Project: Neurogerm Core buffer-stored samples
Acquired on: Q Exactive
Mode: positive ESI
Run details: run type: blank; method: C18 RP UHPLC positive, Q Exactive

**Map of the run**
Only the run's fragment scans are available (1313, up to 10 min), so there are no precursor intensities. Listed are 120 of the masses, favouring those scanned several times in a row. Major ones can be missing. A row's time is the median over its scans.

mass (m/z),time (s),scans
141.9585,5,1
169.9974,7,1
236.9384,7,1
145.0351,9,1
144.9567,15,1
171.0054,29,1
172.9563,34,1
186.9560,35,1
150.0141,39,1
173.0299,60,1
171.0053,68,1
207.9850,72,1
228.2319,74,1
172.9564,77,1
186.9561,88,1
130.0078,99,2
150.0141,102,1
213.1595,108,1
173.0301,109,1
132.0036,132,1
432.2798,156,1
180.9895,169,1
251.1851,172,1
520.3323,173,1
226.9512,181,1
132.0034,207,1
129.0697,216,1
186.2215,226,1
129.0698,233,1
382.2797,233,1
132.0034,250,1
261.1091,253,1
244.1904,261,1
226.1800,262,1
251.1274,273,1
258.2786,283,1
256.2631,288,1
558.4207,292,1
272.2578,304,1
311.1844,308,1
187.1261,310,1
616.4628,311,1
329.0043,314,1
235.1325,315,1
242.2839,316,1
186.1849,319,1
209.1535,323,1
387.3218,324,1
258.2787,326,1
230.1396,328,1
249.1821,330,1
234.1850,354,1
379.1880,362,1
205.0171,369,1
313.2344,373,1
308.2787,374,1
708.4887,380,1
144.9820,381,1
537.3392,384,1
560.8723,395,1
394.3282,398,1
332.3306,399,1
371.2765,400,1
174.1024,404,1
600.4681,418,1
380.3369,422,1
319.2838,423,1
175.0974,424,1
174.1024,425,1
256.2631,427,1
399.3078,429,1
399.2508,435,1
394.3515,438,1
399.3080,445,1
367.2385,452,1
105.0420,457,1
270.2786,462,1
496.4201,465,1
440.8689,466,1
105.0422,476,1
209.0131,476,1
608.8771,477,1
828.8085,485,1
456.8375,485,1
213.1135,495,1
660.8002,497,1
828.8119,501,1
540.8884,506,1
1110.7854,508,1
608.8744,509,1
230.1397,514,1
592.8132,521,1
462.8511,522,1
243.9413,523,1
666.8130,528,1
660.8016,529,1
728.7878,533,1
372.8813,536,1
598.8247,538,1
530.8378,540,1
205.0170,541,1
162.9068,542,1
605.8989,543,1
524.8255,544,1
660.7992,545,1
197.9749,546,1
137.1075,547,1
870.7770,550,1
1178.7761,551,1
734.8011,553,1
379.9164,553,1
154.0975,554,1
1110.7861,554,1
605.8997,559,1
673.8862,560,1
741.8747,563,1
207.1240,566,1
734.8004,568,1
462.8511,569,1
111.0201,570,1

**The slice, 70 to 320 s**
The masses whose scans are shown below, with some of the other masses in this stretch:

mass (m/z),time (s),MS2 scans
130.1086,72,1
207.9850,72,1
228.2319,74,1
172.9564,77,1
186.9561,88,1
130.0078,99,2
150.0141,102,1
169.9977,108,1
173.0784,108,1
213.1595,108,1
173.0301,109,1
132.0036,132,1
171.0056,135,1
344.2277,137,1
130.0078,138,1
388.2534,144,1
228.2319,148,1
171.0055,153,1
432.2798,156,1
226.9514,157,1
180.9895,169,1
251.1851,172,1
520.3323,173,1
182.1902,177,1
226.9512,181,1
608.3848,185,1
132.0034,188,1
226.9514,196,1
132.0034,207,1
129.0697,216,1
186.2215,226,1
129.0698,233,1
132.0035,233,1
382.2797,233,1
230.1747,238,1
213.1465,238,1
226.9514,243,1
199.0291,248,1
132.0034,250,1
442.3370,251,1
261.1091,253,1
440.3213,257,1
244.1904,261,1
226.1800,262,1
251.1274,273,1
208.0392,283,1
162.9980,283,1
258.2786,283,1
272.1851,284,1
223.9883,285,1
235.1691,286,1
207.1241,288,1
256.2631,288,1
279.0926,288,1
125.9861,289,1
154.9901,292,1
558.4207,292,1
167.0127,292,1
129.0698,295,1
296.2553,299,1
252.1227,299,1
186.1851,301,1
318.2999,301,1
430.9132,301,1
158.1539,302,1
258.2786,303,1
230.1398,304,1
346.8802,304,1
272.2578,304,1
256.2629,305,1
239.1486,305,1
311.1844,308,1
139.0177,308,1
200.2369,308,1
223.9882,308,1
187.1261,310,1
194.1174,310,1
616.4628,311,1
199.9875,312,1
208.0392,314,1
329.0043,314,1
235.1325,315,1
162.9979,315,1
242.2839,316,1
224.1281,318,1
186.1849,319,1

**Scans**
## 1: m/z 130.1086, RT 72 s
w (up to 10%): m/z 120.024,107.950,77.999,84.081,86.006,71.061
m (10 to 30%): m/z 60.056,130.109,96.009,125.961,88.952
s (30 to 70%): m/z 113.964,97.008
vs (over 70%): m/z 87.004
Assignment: Likely formula C4H11N5 ([M+H]+, ion C4H12N5+). Much of the strong signal is not assigned to this ion.

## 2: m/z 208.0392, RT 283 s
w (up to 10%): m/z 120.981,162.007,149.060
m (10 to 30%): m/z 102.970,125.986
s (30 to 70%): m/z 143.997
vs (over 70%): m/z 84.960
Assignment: Reads as calcium adduct ion (CaC7H10N3O2+).

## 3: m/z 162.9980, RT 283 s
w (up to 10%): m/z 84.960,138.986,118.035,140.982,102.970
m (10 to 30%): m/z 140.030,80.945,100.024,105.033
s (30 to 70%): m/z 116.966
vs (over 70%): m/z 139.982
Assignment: Reads as inorganic or metal-containing ion.

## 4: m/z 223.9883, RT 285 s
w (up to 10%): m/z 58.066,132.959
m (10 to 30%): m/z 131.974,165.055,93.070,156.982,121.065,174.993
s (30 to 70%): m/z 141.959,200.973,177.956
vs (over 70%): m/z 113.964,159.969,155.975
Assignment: Reads as inorganic or metal-containing ion.

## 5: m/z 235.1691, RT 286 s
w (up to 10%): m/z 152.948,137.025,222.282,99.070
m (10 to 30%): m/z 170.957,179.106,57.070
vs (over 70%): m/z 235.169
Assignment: Tentative composition C15H23O2+.

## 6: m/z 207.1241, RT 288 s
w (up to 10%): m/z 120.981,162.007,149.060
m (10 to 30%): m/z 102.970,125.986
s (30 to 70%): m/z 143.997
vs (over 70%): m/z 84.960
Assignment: The ion is C10H15N4O+. This scan alone may not settle the call. Much of the strong signal is not assigned to this ion.

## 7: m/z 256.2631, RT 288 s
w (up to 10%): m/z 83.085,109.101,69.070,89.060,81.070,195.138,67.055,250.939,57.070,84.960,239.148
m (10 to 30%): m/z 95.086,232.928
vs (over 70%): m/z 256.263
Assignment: Tentative composition C16H34NO+.
Annotated peaks: 57.070: C4H9+; 67.055: C5H7+; 69.070: C5H9+; 81.070: C6H9+; 83.085: C6H11+; 95.086: C7H11+; 109.101: C8H13+; 256.263: C16H34NO+ (precursor)

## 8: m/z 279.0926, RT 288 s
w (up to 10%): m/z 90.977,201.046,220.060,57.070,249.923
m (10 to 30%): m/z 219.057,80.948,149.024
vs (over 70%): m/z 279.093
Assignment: Tentative composition C18H16OP+. This scan alone may not settle the call.

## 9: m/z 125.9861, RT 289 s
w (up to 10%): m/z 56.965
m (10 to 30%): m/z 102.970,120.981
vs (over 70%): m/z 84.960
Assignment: Reads as calcium adduct ion (CaC3H4NO2+).

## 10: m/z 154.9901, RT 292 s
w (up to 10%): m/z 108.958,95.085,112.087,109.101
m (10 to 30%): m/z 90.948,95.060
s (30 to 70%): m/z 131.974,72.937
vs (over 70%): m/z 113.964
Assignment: Reads as inorganic or metal-containing ion.

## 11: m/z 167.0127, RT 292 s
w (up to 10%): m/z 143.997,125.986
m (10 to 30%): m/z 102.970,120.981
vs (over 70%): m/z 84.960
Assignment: Reads as inorganic or metal-containing ion.

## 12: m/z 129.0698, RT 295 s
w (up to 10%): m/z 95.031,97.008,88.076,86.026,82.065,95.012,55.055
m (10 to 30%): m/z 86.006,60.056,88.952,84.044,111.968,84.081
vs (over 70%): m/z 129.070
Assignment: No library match. Formula: undetermined.

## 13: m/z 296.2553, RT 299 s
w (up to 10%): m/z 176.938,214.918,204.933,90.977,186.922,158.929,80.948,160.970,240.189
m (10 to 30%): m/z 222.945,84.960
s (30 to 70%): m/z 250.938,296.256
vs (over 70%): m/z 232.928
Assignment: Reads as inorganic or metal-containing ion.

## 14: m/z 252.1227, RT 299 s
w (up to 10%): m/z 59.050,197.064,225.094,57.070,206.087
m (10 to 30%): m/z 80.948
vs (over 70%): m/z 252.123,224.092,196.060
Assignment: [M+H]+ of C13H17NO4, probably CCOC(=O)c1cc(C(=O)OCC)c(C)nc1C.
Annotated peaks: 57.070: C4H9+; 59.050: C3H7O+; 196.060: C9H10NO4+ (loss of C4H8); 224.092: C11H14NO4+ (loss of C2H4); 252.123: C13H18NO4+ (precursor)
Candidates for C13H17NO4 [M+H]+, with the chance of each: CCOC(=O)c1cc(C(=O)OCC)c(C)nc1C: 0.74; other: 0.26

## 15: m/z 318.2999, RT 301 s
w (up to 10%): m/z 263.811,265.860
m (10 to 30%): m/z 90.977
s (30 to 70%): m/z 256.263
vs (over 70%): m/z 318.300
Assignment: Likely formula C18H39NO3 ([M+H]+, ion C18H40NO3+).
Annotated peaks: 256.263: C16H34NO+ (loss of C2H6O2); 318.300: C18H40NO3+ (precursor)

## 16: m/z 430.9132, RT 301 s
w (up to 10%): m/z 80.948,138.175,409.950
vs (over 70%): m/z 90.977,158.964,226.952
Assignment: Reads as salt cluster ion.

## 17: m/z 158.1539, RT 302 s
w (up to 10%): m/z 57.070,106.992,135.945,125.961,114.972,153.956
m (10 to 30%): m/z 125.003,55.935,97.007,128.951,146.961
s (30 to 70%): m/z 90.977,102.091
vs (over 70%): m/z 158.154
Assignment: Likely formula C9H19NO ([M+H]+, ion C9H20NO+).

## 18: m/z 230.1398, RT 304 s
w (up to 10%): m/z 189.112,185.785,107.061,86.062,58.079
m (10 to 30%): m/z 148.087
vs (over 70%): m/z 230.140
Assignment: Tentative composition C12H16N5+. This scan alone may not settle the call.
Annotated peaks: 107.061: C6H7N2+; 148.087: C8H10N3+ (loss of C4H6N2); 230.140: C12H16N5+ (precursor)

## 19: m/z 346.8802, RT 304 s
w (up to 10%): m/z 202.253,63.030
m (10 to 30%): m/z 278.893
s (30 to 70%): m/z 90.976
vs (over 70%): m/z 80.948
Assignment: Reads as inorganic or metal-containing ion.

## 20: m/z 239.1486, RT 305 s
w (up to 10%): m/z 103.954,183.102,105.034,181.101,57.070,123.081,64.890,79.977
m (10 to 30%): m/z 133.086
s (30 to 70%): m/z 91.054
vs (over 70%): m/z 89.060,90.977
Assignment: Tentatively pentaethylene glycol, OCCOCCOCCOCCOCCO (C10H22O6, [M+H]+).
Annotated peaks: 57.070: C4H9+; 89.060: C4H9O2+; 91.054: C7H7+; 105.034: C7H5O+; 123.081: C8H11O+; 133.086: C6H13O3+
Candidates for C10H22O6 [M+H]+, with the chance of each: pentaethylene glycol, OCCOCCOCCOCCOCCO: 0.52; other: 0.48

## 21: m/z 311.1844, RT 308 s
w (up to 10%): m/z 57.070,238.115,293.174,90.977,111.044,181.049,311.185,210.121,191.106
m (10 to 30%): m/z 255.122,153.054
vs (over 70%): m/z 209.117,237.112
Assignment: Likely formula C17H26O5 ([M+H]+, ion C17H27O5+).
Annotated peaks: 57.070: C4H9+; 153.054: C8H9O3+; 209.117: C12H17O3+; 237.112: C13H17O4+ (loss of C4H10O); 255.122: C13H19O5+ (loss of C4H8); 293.174: C17H25O4+ (loss of H2O); 311.185: C17H27O5+ (precursor)

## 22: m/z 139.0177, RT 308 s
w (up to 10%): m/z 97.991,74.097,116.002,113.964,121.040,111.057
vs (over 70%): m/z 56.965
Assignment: Reads as inorganic or metal-containing ion.

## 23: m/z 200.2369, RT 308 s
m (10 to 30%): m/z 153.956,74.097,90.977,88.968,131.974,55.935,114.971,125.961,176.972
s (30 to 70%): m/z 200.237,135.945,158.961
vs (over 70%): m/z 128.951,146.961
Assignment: Tentative composition C13H30N+. This spectrum alone may not be enough to confirm it. Much of the strong signal is not assigned to this ion.

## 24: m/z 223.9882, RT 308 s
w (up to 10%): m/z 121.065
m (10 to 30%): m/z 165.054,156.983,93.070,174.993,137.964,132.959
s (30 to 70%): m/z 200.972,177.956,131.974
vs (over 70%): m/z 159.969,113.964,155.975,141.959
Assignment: Reads as inorganic or metal-containing ion.

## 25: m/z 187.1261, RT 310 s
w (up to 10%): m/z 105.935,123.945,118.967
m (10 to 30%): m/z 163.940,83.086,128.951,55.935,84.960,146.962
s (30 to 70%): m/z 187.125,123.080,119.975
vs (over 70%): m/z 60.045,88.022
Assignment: Tentative composition C9H19N2S+. This spectrum alone may not be enough to confirm it. Much of the strong signal is not assigned to this ion.

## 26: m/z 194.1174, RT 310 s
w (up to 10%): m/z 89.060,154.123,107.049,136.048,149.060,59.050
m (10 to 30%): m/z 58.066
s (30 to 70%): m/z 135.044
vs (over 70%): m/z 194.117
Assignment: Tentatively (4-carboxyphenyl)methyl-trimethylazanium, C[N+](C)(C)Cc1ccc(C(=O)O)cc1 (C11H16NO2, [M]+).
Annotated peaks: 58.066: C3H8N+; 107.049: C7H7O+ (loss of C4H9NO); 135.044: C8H7O2+ (loss of C3H9N); 194.117: C11H16NO2+ (precursor)
Candidates for C11H16NO2 [M]+, with the chance of each: (4-carboxyphenyl)methyl-trimethylazanium, C[N+](C)(C)Cc1ccc(C(=O)O)cc1: 0.57; (3-carboxyphenyl)methyl-trimethylazanium, C[N+](C)(C)Cc1cccc(C(=O)O)c1: 0.06; other: 0.37

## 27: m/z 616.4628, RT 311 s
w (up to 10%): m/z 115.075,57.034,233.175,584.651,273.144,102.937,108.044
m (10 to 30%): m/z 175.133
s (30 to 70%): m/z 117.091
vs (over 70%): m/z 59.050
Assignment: [M+NH4]+ of C30H62O11, probably PPG (10), CC(O)COC(C)COC(C)COC(C)COC(C)COC(C)COC(C)COC(C)COC(C)COC(C)CO.
Annotated peaks: 57.034: C3H5O+; 59.050: C3H7O+; 115.075: C6H11O2+; 117.091: C6H13O2+; 175.133: C9H19O3+
Candidates for C30H62O11 [M+NH4]+, with the chance of each: PPG (10), CC(O)COC(C)COC(C)COC(C)COC(C)COC(C)COC(C)COC(C)COC(C)COC(C)CO: 0.81; CC(O)COC(C)COC(C)COC(C)COC(C)COCC(C)OCC(C)OCC(C)OCC(C)OCC(C)O: 0.06; other: 0.13

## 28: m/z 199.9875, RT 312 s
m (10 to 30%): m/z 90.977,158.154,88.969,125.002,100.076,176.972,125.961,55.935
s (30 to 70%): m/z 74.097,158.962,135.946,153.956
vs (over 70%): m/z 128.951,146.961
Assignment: Reads as iron adduct ion (FeC5H8N2O3+).

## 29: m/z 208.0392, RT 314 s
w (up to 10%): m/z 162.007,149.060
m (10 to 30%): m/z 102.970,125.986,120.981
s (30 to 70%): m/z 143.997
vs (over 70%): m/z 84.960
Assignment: Reads as calcium adduct ion (CaC7H10N3O2+).

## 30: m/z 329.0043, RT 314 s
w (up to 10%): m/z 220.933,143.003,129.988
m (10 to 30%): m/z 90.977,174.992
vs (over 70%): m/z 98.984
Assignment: Reads as inorganic or metal-containing ion.

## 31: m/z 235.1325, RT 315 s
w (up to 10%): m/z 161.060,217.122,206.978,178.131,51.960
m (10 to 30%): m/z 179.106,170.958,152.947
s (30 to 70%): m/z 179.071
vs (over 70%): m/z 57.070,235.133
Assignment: Likely formula C14H18O3 ([M+H]+, ion C14H19O3+).
Annotated peaks: 57.070: C4H9+; 161.060: C10H9O2+ (loss of C4H10O); 179.071: C10H11O3+ (loss of C4H8); 179.106: C11H15O2+ (loss of C3H4O); 217.122: C14H17O2+ (loss of H2O); 235.133: C14H19O3+ (precursor)

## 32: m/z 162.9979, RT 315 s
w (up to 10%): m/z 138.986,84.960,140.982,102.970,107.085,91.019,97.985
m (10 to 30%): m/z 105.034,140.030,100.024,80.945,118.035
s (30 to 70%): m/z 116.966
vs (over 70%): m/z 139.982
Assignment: Reads as inorganic or metal-containing ion. This scan alone may not settle the call.

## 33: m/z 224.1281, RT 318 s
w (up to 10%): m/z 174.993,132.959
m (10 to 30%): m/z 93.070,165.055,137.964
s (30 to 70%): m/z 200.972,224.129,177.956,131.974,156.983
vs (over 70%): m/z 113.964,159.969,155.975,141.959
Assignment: Tentative composition C12H18NO3+. This spectrum alone may not be enough to confirm it. Much of the strong signal is not assigned to this ion.

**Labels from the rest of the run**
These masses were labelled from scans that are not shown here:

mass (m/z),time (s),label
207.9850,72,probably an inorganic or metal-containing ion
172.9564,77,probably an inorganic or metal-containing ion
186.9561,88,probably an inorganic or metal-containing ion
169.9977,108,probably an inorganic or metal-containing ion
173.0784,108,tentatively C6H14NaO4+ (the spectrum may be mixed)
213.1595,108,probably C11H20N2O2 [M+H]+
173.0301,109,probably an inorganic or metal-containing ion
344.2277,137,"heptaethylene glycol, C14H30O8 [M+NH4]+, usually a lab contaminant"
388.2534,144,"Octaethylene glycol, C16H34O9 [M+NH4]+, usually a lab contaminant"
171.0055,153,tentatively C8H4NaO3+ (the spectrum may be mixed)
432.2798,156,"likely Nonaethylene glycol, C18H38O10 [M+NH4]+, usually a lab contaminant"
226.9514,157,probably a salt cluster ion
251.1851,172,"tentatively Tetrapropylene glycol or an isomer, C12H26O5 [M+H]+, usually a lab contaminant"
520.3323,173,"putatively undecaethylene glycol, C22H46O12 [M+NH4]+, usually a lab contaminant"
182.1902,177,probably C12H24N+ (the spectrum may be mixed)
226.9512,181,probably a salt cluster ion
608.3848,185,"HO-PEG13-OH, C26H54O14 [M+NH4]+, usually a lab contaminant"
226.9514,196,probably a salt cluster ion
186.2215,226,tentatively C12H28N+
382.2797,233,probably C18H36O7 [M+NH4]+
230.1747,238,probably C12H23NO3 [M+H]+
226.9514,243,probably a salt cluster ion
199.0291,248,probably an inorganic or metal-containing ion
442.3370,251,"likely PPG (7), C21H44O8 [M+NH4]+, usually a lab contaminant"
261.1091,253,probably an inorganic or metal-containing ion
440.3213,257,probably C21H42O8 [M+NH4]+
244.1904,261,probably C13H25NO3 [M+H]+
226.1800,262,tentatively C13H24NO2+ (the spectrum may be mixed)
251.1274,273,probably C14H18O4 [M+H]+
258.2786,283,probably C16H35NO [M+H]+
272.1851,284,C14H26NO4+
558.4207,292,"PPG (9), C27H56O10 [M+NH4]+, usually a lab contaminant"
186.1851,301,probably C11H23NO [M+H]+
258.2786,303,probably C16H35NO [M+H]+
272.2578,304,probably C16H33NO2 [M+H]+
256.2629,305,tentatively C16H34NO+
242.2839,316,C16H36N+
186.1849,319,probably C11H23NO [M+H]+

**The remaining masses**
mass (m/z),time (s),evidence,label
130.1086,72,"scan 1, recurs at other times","probably C4H11N5 [M+H]+ (the spectrum may be mixed) (perhaps background, or a peak's tail)"
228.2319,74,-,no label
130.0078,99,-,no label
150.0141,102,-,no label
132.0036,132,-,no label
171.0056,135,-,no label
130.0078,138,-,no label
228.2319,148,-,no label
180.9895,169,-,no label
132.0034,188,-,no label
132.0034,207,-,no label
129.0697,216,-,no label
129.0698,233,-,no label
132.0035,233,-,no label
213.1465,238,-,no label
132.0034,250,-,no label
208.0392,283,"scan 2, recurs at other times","probably a calcium adduct ion (perhaps background, or a peak's tail)"
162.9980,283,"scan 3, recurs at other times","probably an inorganic or metal-containing ion (perhaps background, or a peak's tail)"
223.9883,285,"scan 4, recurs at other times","probably an inorganic or metal-containing ion (perhaps background, or a peak's tail)"
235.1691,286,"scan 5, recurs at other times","tentatively C15H23O2+ (perhaps background, or a peak's tail)"
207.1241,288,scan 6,probably C10H15N4O+ (the spectrum may be mixed)
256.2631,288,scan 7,tentatively C16H34NO+
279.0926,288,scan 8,tentatively C18H16OP+
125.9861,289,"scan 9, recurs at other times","probably a calcium adduct ion (perhaps background, or a peak's tail)"
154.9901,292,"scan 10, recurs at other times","probably an inorganic or metal-containing ion (perhaps background, or a peak's tail)"
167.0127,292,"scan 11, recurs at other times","probably an inorganic or metal-containing ion (perhaps background, or a peak's tail)"
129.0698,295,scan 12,no label
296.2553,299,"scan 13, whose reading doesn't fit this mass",no label
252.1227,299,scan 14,"likely CCOC(=O)c1cc(C(=O)OCC)c(C)nc1C, C13H17NO4 [M+H]+"
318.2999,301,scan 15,probably C18H39NO3 [M+H]+
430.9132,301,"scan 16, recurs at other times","probably a salt cluster ion (perhaps background, or a peak's tail)"
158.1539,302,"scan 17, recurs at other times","probably C9H19NO [M+H]+ (perhaps background, or a peak's tail)"
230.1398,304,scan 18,tentatively C12H16N5+
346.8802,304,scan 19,probably an inorganic or metal-containing ion
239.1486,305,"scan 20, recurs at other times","tentatively pentaethylene glycol, C10H22O6 [M+H]+, usually a lab contaminant (perhaps background, or a peak's tail)"
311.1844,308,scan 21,probably C17H26O5 [M+H]+
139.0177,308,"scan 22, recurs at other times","probably an inorganic or metal-containing ion (perhaps background, or a peak's tail)"
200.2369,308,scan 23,tentatively C13H30N+ (the spectrum may be mixed)
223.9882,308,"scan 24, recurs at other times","probably an inorganic or metal-containing ion (perhaps background, or a peak's tail)"
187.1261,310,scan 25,tentatively C9H19N2S+ (the spectrum may be mixed)
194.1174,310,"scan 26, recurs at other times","tentatively (4-carboxyphenyl)methyl-trimethylazanium, C11H16NO2 [M]+, usually a lab contaminant (perhaps background, or a peak's tail)"
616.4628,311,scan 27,"likely PPG (10), C30H62O11 [M+NH4]+, usually a lab contaminant"
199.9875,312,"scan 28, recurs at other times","probably an iron adduct ion (perhaps background, or a peak's tail)"
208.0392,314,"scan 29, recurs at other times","probably a calcium adduct ion (perhaps background, or a peak's tail)"
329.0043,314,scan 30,probably an inorganic or metal-containing ion
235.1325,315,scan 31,probably C14H18O3 [M+H]+
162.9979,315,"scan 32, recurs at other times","probably an inorganic or metal-containing ion (perhaps background, or a peak's tail)"
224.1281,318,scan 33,tentatively C12H18NO3+ (the spectrum may be mixed)